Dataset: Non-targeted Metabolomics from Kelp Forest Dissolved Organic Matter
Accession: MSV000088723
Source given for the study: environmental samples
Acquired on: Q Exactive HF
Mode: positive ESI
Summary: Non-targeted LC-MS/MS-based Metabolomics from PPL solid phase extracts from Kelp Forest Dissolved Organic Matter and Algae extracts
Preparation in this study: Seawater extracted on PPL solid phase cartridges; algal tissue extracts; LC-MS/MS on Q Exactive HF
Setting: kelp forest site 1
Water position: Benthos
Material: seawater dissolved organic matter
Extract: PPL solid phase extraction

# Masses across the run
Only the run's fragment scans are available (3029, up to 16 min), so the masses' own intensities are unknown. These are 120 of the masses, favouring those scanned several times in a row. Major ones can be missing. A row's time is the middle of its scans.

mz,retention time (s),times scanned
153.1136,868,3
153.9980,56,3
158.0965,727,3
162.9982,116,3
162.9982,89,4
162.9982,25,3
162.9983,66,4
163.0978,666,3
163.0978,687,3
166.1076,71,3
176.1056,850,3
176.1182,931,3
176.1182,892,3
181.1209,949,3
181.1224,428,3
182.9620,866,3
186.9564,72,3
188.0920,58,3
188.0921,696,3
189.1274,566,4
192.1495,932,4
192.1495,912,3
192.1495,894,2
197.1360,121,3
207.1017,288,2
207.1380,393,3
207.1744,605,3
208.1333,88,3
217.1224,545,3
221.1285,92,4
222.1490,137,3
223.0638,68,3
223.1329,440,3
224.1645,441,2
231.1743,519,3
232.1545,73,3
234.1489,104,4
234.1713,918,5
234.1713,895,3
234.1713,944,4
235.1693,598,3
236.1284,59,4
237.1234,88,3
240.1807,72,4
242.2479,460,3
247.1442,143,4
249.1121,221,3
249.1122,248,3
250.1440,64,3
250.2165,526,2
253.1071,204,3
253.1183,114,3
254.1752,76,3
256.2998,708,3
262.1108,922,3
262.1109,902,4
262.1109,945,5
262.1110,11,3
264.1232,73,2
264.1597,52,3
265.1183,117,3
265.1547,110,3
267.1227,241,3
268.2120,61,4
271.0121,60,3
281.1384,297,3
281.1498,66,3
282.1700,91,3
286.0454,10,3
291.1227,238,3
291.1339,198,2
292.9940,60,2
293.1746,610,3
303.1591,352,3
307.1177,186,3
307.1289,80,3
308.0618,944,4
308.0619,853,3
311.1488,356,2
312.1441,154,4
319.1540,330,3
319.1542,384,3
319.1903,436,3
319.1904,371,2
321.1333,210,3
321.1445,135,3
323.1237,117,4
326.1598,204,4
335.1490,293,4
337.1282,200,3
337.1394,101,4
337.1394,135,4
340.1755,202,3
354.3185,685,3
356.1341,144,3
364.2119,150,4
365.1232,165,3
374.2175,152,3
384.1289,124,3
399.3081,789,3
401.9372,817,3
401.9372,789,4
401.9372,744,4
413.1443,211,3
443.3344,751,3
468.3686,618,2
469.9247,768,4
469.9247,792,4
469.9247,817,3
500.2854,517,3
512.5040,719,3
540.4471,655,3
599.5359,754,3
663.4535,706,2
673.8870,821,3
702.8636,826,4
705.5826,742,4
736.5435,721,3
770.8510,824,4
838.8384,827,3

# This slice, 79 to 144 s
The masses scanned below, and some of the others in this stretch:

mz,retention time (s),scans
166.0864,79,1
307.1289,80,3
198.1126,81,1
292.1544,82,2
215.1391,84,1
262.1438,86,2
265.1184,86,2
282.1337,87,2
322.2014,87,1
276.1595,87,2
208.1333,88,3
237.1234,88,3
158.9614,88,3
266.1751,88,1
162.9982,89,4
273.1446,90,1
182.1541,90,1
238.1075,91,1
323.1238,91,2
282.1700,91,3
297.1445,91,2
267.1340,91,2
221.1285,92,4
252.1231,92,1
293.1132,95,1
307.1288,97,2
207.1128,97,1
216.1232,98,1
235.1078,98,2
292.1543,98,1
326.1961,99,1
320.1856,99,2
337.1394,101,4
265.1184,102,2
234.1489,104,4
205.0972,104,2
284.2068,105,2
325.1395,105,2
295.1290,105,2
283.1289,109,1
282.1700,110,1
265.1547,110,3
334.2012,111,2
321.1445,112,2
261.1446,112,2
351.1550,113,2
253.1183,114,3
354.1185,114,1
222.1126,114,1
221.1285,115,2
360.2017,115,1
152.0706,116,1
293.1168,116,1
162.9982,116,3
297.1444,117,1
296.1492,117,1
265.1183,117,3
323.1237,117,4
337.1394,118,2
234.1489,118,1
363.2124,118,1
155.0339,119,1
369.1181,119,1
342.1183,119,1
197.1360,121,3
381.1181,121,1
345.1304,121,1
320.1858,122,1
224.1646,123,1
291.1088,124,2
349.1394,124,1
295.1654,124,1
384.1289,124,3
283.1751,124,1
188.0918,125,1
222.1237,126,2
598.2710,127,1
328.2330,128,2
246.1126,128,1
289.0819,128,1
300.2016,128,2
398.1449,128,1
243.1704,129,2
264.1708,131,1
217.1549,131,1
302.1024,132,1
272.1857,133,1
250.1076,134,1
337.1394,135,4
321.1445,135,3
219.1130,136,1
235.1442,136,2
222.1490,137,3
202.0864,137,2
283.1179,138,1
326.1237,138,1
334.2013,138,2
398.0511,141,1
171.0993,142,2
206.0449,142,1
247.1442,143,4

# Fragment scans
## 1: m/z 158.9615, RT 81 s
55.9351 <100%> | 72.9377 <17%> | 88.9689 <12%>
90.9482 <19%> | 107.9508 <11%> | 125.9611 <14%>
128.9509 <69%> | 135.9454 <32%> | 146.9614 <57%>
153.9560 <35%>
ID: Reads as salt cluster ion. Confidence 0.80.

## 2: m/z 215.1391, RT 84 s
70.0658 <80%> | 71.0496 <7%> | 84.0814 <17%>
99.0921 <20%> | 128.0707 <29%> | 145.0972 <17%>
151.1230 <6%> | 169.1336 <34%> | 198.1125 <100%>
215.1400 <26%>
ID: Composition C10H19N2O3+; not identified further. Confidence 1.00.
Fragment ions:
70.0658: C4H8N+
71.0496: C4H7O+
84.0814: C5H10N+
99.0921: C5H11N2+
128.0707: C6H10NO2+ loss of C4H9NO
145.0972: C6H13N2O2+ loss of C4H6O
151.1230: C9H15N2+ loss of CH2O2 + H2O
169.1336: C9H17N2O+ loss of CH2O2
198.1125: C10H16NO3+ loss of NH3
215.1400: C10H19N2O3+ precursor

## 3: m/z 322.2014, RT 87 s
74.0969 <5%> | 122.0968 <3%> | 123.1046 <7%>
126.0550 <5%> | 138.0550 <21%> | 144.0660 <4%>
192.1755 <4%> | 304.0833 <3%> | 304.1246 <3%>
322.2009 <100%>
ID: Composition C18H28NO4+; not identified further. Confidence 0.97.
Fragment ions:
74.0969: C4H12N+
122.0968: C8H12N+
126.0550: C6H8NO2+
138.0550: C7H8NO2+
144.0660: C6H10NO3+
192.1755: C13H22N+
322.2009: C18H28NO4+ precursor

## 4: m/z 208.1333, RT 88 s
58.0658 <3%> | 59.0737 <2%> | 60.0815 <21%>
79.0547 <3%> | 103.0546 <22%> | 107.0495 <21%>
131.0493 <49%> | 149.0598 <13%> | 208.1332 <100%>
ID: Composition C12H18NO2+; not identified further. Confidence 1.00.
Fragment ions:
58.0658: C3H8N+
60.0815: C3H10N+
79.0547: C6H7+
103.0546: C8H7+
107.0495: C7H7O+
131.0493: C9H7O+
149.0598: C9H9O2+ loss of C3H9N
208.1332: C12H18NO2+ precursor

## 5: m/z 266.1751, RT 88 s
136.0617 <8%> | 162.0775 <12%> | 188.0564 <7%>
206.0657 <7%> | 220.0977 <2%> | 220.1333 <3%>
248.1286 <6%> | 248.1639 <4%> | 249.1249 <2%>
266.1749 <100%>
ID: Composition C15H24NO3+; not identified further. A better scan would help confirm this.

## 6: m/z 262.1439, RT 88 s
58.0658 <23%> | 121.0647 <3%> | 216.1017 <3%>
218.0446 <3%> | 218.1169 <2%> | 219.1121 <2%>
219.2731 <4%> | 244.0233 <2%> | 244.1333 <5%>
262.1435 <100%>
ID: Likely formula C15H19NO3 ([M+H]+, ion C15H20NO3+). Confidence 0.82.
Chance of each structure for C15H19NO3 [M+H]+:
0.12 Cc1cc2oc(=O)cc(CN(C)CCO)c2cc1C
0.07 Cc1cc(C)c2oc(=O)cc(CN(C)CCO)c2c1
0.04 CN(C)CC1CCc2cc3c(cc2C1=O)OCCO3
0.77 none of these
Fragment ions:
58.0658: C3H8N+
121.0647: C8H9O+
216.1017: C13H14NO2+ loss of C2H6O
244.1333: C15H18NO2+ loss of H2O
262.1435: C15H20NO3+ precursor

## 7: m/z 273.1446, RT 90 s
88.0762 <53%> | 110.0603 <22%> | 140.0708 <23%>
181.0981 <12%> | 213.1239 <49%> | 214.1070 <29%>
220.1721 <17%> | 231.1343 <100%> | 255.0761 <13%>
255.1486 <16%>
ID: Composition C12H21N2O5+; not identified further. Confidence 0.98.
Fragment ions:
88.0762: C4H10NO+
110.0603: C6H8NO+
140.0708: C7H10NO2+
181.0981: C9H13N2O2+ loss of C3H8O3
213.1239: C10H17N2O3+ loss of C2H4O2
214.1070: C10H16NO4+ loss of C2H5NO
231.1343: C10H19N2O4+ loss of C2H2O

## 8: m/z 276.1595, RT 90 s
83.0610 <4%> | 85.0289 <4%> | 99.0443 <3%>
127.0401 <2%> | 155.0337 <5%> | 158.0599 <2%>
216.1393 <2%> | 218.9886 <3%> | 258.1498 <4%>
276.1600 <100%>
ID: Tentative composition C16H22NO3+. Confidence 0.81.
Fragment ions:
85.0289: C4H5O2+
99.0443: C5H7O2+
127.0401: C6H7O3+
158.0599: C10H8NO+
216.1393: C14H18NO+ loss of C2H4O2
258.1498: C16H20NO2+ loss of H2O
276.1600: C16H22NO3+ precursor

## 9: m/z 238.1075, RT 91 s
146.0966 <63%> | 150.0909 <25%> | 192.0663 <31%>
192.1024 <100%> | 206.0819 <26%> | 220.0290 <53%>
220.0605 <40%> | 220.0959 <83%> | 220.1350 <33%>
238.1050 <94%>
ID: Likely formula C12H15NO4 ([M+H]+, ion C12H16NO4+). Confidence 0.92. Class: Carboxylic acids and derivatives.
Fragment ions:
146.0966: C10H12N+ loss of C2H4O4
150.0909: C9H12NO+ loss of C3H4O3
192.0663: C10H10NO3+ loss of C2H6O
192.1024: C11H14NO2+ loss of CH2O2
206.0819: C11H12NO3+ loss of CH4O

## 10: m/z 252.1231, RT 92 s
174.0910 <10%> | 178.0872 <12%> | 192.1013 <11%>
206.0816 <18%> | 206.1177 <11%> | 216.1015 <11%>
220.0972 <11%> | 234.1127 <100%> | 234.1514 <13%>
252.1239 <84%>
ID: Likely formula C13H17NO4 ([M+H]+, ion C13H18NO4+). Confidence 0.85.
Fragment ions:
174.0910: C11H12NO+ loss of C2H6O3
178.0872: C10H12NO2+ loss of C3H6O2
206.0816: C11H12NO3+ loss of C2H6O
206.1177: C12H16NO2+ loss of CH2O2
216.1015: C13H14NO2+ loss of 2 H2O
220.0972: C12H14NO3+ loss of CH4O
234.1127: C13H16NO3+ loss of H2O
252.1239: C13H18NO4+ precursor

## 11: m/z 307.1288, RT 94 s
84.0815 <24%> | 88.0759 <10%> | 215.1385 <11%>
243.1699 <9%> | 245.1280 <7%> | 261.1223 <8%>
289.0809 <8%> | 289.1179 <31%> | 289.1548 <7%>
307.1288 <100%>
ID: Composition C15H19N2O5+; not identified further.

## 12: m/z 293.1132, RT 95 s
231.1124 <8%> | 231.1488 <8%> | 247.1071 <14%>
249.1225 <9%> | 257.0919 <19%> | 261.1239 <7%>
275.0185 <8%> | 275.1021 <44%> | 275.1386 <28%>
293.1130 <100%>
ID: Likely formula C14H16N2O5 ([M+H]+, ion C14H17N2O5+).

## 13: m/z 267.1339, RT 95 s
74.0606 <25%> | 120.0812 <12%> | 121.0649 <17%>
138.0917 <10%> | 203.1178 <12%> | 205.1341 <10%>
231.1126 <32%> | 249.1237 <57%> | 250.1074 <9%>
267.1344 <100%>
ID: Composition C13H19N2O4+; not identified further. Confidence 0.95.
Fragment ions:
74.0606: C3H8NO+
120.0812: C8H10N+
121.0649: C8H9O+
138.0917: C8H12NO+
203.1178: C12H15N2O+ loss of CH2O2 + H2O
205.1341: C12H17N2O+ loss of CH2O3
231.1126: C13H15N2O2+ loss of 2 H2O
249.1237: C13H17N2O3+ loss of H2O
250.1074: C13H16NO4+ loss of NH3
267.1344: C13H19N2O4+ precursor

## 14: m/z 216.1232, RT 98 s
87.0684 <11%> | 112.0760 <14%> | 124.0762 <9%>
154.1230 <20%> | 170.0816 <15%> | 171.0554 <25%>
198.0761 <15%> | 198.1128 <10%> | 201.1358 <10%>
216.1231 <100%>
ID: Composition C10H18NO4+; not identified further. Confidence 0.99.
Fragment ions:
112.0760: C6H10NO+
124.0762: C7H10NO+ loss of C3H8O3
154.1230: C9H16NO+ loss of CH2O3
170.0816: C8H12NO3+ loss of C2H6O
198.1128: C10H16NO3+ loss of H2O
216.1231: C10H18NO4+ precursor

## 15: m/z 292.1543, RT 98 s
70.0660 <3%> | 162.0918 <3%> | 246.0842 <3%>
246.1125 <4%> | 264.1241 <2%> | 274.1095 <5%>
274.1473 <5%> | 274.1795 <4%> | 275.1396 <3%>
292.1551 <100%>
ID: Composition C16H22NO4+; not identified further. A better scan would help confirm this.

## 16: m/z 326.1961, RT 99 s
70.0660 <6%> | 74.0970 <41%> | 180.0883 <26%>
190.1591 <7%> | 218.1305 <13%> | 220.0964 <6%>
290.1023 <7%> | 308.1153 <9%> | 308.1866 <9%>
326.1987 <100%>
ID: Tentative composition C17H28NO5+.

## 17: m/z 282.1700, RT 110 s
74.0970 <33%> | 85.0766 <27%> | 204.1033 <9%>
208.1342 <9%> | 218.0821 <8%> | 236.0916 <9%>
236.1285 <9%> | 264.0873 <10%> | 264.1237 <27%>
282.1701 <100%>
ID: Composition C15H24NO4+; not identified further. Confidence 0.99.
Fragment ions:
74.0970: C4H12N+
204.1033: C12H14NO2+
208.1342: C12H18NO2+ loss of C3H6O2
236.1285: C13H18NO3+ loss of C2H6O
282.1701: C15H24NO4+ precursor

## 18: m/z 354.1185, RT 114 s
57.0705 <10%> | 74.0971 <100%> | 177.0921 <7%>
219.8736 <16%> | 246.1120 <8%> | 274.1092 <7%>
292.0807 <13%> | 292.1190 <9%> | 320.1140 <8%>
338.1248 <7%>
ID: Small ions: 74.0971 C4H12N+, 57.0705 C4H9+. Formula: undetermined. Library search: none.

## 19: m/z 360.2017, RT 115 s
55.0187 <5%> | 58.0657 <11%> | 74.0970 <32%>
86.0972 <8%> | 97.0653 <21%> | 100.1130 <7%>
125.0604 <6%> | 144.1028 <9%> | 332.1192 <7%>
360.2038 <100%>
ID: Tentative composition C17H30NO7+. Confidence 0.74.
Fragment ions:
55.0187: C3H3O+
58.0657: C3H8N+
74.0970: C4H12N+
86.0972: C5H12N+
97.0653: C6H9O+
100.1130: C6H14N+
125.0604: C7H9O2+
144.1028: C7H14NO2+
360.2038: C17H30NO7+ precursor

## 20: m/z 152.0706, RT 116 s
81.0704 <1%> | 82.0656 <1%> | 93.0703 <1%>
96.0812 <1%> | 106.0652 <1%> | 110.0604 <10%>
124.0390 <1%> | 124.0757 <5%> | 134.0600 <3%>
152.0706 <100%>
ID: Composition C8H10NO2+; not identified further. Confidence 1.00.
Fragment ions:
81.0704: C6H9+ loss of C2HNO2
82.0656: C5H8N+ loss of C3H2O2
93.0703: C7H9+ loss of CHNO2
96.0812: C6H10N+ loss of C2O2
106.0652: C7H8N+ loss of CH2O2
110.0604: C6H8NO+ loss of C2H2O
124.0390: C6H6NO2+ loss of C2H4
124.0757: C7H10NO+ loss of CO
134.0600: C8H8NO+ loss of H2O
152.0706: C8H10NO2+ precursor

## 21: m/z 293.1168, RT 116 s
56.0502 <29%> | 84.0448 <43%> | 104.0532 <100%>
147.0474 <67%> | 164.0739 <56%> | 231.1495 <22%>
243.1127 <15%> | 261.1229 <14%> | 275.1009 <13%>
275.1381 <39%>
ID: Likely formula C11H20N2O5S ([M+H]+, ion C11H21N2O5S+). Confidence 0.95. Class: Carboxylic acids and derivatives.
Chance of each structure for C11H20N2O5S [M+H]+:
0.21 COC(=O)C(CCSC)NC(=O)CCC(N)C(=O)O (in silico)
0.79 none of these
Fragment ions:
56.0502: C3H6N+
84.0448: C4H6NO+
104.0532: C4H10NS+
147.0474: C6H11O2S+
164.0739: C6H14NO2S+

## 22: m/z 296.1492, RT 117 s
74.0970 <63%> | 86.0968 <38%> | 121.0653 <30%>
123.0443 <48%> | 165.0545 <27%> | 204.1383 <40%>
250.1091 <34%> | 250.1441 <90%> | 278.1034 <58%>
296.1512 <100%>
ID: Tentatively CC(C)CC(NC(Cc1ccc(O)cc1)C(=O)O)C(=O)O or a related isomer (C15H21NO5, [M+H]+). Confidence 0.69. Class: Carboxylic acids and derivatives.
Chance of each structure for C15H21NO5 [M+H]+:
0.07 CC(C)CC(NC(Cc1ccc(O)cc1)C(=O)O)C(=O)O
0.03 CCC(C)C(NC(Cc1ccc(O)cc1)C(=O)O)C(=O)O
0.90 none of these
Fragment ions:
74.0970: C4H12N+
86.0968: C5H12N+
121.0653: C8H9O+
123.0443: C7H7O2+
165.0545: C9H9O3+
204.1383: C13H18NO+ loss of C2H4O4
250.1441: C14H20NO3+ loss of CH2O2
296.1512: C15H22NO5+ precursor

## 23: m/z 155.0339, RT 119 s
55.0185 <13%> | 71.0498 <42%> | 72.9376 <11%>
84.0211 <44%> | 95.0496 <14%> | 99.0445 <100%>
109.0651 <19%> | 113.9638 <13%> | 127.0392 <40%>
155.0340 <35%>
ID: Likely formula C7H6O4 ([M+H]+, ion C7H7O4+). Confidence 0.84.
Chance of each structure for C7H6O4 [M+H]+:
0.07 2-(3-methoxy-5-oxofuran-2-ylidene)acetaldehyde, COC1=CC(=O)OC1=CC=O
0.07 COc1cc(C=O)oc1C=O (in silico)
0.06 5-methoxy-4-oxopyran-2-carbaldehyde, COc1coc(C=O)cc1=O
0.80 none of these
Fragment ions:
55.0185: C3H3O+
71.0498: C4H7O+ loss of C3O3
99.0445: C5H7O2+ loss of C2O2
127.0392: C6H7O3+ loss of CO
155.0340: C7H7O4+ precursor

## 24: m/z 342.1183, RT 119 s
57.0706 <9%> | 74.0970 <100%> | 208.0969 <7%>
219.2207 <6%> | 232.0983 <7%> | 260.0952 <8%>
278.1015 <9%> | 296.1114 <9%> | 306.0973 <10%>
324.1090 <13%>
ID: Likely formula C15H19NO8 ([M+H]+, ion C15H20NO8+). Confidence 0.86.
Fragment ions:
57.0706: C4H9+
74.0970: C4H12N+
208.0969: C11H14NO3+
232.0983: C13H14NO3+
306.0973: C15H16NO6+ loss of 2 H2O
324.1090: C15H18NO7+ loss of H2O

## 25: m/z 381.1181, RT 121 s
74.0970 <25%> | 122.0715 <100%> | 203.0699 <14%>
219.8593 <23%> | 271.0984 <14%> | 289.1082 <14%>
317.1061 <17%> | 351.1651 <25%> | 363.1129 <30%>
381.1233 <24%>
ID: Small ions: 122.0715 C6H8N3+, 74.0970 C4H12N+. Formula: undetermined. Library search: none.

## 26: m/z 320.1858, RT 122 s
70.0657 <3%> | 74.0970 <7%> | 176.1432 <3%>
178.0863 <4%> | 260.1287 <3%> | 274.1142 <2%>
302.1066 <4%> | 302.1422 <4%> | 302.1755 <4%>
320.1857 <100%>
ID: Composition C18H26NO4+; not identified further. Confidence 0.97.
Fragment ions:
70.0657: C4H8N+
74.0970: C4H12N+
176.1432: C12H18N+
178.0863: C10H12NO2+
260.1287: C15H18NO3+ loss of C3H8O
302.1755: C18H24NO3+ loss of H2O
320.1857: C18H26NO4+ precursor

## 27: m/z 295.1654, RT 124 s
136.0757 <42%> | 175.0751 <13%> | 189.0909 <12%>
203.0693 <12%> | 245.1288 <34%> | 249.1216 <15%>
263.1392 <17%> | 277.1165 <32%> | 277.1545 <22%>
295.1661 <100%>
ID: Composition C15H23N2O4+; not identified further. Confidence 0.98.
Fragment ions:
136.0757: C8H10NO+
175.0751: C11H11O2+
189.0909: C12H13O2+
245.1288: C14H17N2O2+
263.1392: C14H19N2O3+ loss of CH4O
277.1545: C15H21N2O3+ loss of H2O
295.1661: C15H23N2O4+ precursor

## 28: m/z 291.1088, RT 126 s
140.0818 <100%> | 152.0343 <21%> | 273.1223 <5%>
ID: Tentative composition C13H15N4O4+. Confidence 0.62.
Fragment ions:
140.0818: C6H10N3O+
152.0343: C7H6NO3+

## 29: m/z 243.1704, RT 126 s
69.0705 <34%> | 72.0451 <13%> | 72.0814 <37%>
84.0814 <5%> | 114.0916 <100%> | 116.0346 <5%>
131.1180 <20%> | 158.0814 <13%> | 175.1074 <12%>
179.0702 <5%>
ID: Composition C12H23N2O3+; not identified further. Confidence 0.99.
Fragment ions:
69.0705: C5H9+
72.0451: C3H6NO+
72.0814: C4H10N+
84.0814: C5H10N+
114.0916: C6H12NO+
116.0346: C4H6NO3+
131.1180: C6H15N2O+
158.0814: C7H12NO3+ loss of C5H11N
175.1074: C7H15N2O3+ loss of C5H8

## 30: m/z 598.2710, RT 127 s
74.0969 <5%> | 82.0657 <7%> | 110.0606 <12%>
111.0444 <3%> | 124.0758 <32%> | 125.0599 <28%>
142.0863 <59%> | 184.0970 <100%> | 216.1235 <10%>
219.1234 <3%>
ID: Tentative composition C25H44NO15+. Confidence 0.54.
Fragment ions:
74.0969: C4H12N+
82.0657: C5H8N+
110.0606: C6H8NO+
124.0758: C7H10NO+
125.0599: C7H9O2+
142.0863: C7H12NO2+
184.0970: C9H14NO3+
216.1235: C10H18NO4+

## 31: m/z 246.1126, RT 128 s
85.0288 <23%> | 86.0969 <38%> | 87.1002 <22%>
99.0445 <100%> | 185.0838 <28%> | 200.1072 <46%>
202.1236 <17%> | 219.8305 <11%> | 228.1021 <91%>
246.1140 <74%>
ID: Composition C14H16NO3+; not identified further. Confidence 1.00.
Fragment ions:
85.0288: C4H5O2+
99.0445: C5H7O2+
185.0838: C12H11NO+•
200.1072: C13H14NO+ loss of CH2O2
202.1236: C13H16NO+ loss of CO2
228.1021: C14H14NO2+ loss of H2O
246.1140: C14H16NO3+ precursor

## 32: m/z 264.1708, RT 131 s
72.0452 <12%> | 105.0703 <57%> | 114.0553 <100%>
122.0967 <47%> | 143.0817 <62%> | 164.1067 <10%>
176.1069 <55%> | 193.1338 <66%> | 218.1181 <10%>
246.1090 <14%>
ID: Composition C14H22N3O2+; not identified further. Confidence 0.99. Class: Carboxylic acids and derivatives.
Fragment ions:
72.0452: C3H6NO+
105.0703: C8H9+
114.0553: C5H8NO2+
122.0967: C8H12N+
143.0817: C6H11N2O2+
164.1067: C10H14NO+
176.1069: C11H14NO+ loss of C3H8N2O
193.1338: C11H17N2O+ loss of C3H5NO
218.1181: C13H16NO2+ loss of CH6N2

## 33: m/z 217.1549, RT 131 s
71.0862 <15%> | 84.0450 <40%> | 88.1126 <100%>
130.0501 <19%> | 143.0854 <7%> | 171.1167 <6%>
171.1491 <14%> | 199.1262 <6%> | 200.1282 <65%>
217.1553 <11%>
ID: Likely formula C10H20N2O3 ([M+H]+, ion C10H21N2O3+). Confidence 0.96.
Chance of each structure for C10H20N2O3 [M+H]+:
0.17 2-amino-5-oxo-5-(pentylamino)pentanoic acid, CCCCCNC(=O)CCC(N)C(=O)O
0.08 CC(C)CCNC(=O)CCC(N)C(=O)O (in silico)
0.05 2-amino-5-(2-methylbutylamino)-5-oxopentanoic acid, CCC(C)CNC(=O)CCC(N)C(=O)O (in silico)
0.70 none of these
Fragment ions:
71.0862: C5H11+
84.0450: C4H6NO+
88.1126: C5H14N+
130.0501: C5H8NO3+ loss of C5H13N
171.1491: C9H19N2O+ loss of CH2O2
200.1282: C10H18NO3+ loss of NH3
217.1553: C10H21N2O3+ precursor

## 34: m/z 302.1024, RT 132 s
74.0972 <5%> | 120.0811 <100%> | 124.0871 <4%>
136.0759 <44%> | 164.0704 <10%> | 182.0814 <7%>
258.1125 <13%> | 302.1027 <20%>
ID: Likely formula C16H15NO5 ([M+H]+, ion C16H16NO5+). Confidence 0.87.
Fragment ions:
120.0811: C8H10N+
136.0759: C8H10NO+
164.0704: C9H10NO2+
182.0814: C9H12NO3+
258.1125: C15H16NO3+ loss of CO2
302.1027: C16H16NO5+ precursor

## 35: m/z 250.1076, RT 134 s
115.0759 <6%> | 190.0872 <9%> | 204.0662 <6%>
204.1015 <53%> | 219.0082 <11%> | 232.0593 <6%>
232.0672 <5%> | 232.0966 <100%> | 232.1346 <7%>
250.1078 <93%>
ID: Composition C13H16NO4+; not identified further. Confidence 1.00.
Fragment ions:
115.0759: C6H11O2+
190.0872: C11H12NO2+ loss of C2H4O2
204.0662: C11H10NO3+ loss of C2H6O
204.1015: C12H14NO2+ loss of CH2O2
232.0966: C13H14NO3+ loss of H2O
250.1078: C13H16NO4+ precursor

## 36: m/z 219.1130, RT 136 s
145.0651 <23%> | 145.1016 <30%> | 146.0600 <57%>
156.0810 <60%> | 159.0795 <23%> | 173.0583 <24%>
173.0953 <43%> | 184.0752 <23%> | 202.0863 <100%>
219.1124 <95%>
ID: Composition C12H15N2O2+; not identified further. Confidence 0.99.
Fragment ions:
145.0651: C10H9O+ loss of C2H6N2O
145.1016: C11H13+ loss of CH2N2O2
146.0600: C9H8NO+ loss of C3H7NO
156.0810: C11H10N+ loss of CH5NO2
184.0752: C12H10NO+ loss of H2O + NH3
202.0863: C12H12NO2+ loss of NH3
219.1124: C12H15N2O2+ precursor

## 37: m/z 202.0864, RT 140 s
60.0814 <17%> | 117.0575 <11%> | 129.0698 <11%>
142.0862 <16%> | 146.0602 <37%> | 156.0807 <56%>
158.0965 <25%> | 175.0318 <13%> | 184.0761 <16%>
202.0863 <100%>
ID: Composition C12H12NO2+; not identified further. Confidence 1.00. Class: Indoles and derivatives.
Fragment ions:
117.0575: C8H7N+•
129.0698: C10H9+ loss of C2H3NO2
146.0602: C9H8NO+ loss of C3H4O
156.0807: C11H10N+ loss of CH2O2
158.0965: C11H12N+ loss of CO2
184.0761: C12H10NO+ loss of H2O
202.0863: C12H12NO2+ precursor

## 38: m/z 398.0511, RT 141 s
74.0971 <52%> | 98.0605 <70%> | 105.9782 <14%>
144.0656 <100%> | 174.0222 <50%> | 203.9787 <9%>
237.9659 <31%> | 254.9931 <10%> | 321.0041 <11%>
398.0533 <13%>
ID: Small ions: 144.0656 C6H10NO3+, 98.0605 C5H8NO+, 74.0971 C4H12N+. Formula: undetermined. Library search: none.

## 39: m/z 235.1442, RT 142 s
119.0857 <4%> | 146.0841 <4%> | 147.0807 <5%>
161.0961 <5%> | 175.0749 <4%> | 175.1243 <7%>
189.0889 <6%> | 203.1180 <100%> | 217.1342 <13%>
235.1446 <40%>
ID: Composition C13H19N2O2+; not identified further. Confidence 0.96.
Fragment ions:
147.0807: C10H11O+ loss of C3H8N2O
161.0961: C11H13O+ loss of C2H6N2O
175.0749: C11H11O2+ loss of C2H8N2
175.1243: C11H15N2+ loss of C2H4O2
203.1180: C12H15N2O+ loss of CH4O
217.1342: C13H17N2O+ loss of H2O
235.1446: C13H19N2O2+ precursor

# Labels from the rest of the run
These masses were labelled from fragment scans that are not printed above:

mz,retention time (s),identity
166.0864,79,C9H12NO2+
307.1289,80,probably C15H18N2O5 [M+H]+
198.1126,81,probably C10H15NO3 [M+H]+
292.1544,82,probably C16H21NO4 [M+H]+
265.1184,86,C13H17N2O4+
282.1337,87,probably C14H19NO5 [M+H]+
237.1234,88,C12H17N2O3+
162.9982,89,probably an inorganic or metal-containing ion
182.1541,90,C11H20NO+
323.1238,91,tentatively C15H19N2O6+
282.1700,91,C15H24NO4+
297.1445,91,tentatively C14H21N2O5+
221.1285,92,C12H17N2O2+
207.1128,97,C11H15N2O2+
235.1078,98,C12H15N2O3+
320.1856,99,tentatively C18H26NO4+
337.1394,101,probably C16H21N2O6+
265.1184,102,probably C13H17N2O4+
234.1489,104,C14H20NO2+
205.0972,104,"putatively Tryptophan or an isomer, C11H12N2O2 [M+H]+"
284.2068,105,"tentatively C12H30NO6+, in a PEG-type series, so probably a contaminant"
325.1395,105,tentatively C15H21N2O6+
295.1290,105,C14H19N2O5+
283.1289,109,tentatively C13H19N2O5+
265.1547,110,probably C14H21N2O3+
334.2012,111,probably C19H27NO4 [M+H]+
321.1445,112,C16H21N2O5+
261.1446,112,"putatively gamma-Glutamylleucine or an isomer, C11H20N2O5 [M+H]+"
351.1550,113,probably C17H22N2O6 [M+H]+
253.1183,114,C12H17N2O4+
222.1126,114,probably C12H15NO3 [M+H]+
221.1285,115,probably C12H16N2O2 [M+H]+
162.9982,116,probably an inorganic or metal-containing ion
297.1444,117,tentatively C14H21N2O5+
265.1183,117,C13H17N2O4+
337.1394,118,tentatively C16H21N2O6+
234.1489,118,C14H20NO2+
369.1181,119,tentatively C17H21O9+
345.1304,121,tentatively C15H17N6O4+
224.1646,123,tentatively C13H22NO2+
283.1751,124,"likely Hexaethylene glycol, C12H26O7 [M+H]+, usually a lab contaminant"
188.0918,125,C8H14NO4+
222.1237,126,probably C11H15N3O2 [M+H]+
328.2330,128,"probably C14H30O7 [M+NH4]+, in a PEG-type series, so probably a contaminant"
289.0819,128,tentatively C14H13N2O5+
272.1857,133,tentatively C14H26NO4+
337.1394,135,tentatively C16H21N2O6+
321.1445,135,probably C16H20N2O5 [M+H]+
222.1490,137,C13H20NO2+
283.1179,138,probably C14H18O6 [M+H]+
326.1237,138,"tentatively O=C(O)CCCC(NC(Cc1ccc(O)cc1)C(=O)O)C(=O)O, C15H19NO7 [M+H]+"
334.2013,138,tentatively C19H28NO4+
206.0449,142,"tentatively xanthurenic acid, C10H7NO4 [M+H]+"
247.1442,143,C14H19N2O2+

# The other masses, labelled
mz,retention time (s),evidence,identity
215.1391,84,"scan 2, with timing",probably [M+NH4]+ of the molecule that gives 198.1126 (C10H15NO3)
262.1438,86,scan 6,probably C15H19NO3 [M+H]+
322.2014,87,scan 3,C18H28NO4+
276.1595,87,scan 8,tentatively C16H22NO3+
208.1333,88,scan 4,C12H18NO2+
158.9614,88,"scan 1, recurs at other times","probably a salt cluster ion (perhaps background, or a peak's tail)"
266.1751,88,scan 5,probably C15H24NO3+
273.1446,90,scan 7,C12H21N2O5+
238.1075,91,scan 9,probably C12H15NO4 [M+H]+
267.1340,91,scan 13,C13H19N2O4+
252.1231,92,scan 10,probably C13H17NO4 [M+H]+
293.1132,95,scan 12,probably C14H16N2O5 [M+H]+
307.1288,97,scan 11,probably C15H19N2O5+
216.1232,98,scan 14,C10H18NO4+
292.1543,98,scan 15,probably C16H22NO4+
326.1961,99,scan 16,tentatively C17H28NO5+
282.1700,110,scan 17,C15H24NO4+
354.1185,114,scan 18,not assigned
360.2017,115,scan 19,tentatively C17H30NO7+
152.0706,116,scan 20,C8H10NO2+
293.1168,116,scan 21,probably C11H20N2O5S [M+H]+
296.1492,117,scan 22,"tentatively CC(C)CC(NC(Cc1ccc(O)cc1)C(=O)O)C(=O)O or an isomer, C15H21NO5 [M+H]+"
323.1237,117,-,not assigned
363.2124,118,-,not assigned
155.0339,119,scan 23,probably C7H6O4 [M+H]+
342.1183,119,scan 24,probably C15H19NO8 [M+H]+
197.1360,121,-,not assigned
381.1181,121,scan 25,not assigned
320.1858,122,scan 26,C18H26NO4+
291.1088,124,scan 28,tentatively C13H15N4O4+
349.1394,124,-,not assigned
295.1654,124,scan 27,C15H23N2O4+
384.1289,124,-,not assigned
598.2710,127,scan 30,tentatively C25H44NO15+
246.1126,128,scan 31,C14H16NO3+
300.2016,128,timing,"probably [M+NH4]+ of the molecule that gives 283.1751 (likely Hexaethylene glycol), usually a lab contaminant"
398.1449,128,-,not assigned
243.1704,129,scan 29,C12H23N2O3+
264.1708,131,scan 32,C14H22N3O2+
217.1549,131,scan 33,probably C10H20N2O3 [M+H]+
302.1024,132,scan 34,probably C16H15NO5 [M+H]+
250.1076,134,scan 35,C13H16NO4+
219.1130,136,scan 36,C12H15N2O2+
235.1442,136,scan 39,C13H19N2O2+
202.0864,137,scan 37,C12H12NO2+
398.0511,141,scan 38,not assigned
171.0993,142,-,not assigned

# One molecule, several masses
- At 81 s, 2 masses probably come from one molecule, C10H15NO3: 198.1126 [M+H]+ and 215.1391 [M+NH4]+.
- At 124 s, 2 masses probably come from one molecule, likely Hexaethylene glycol (C12H26O7), usually a lab contaminant: 283.1751 [M+H]+ and 300.2016 [M+NH4]+.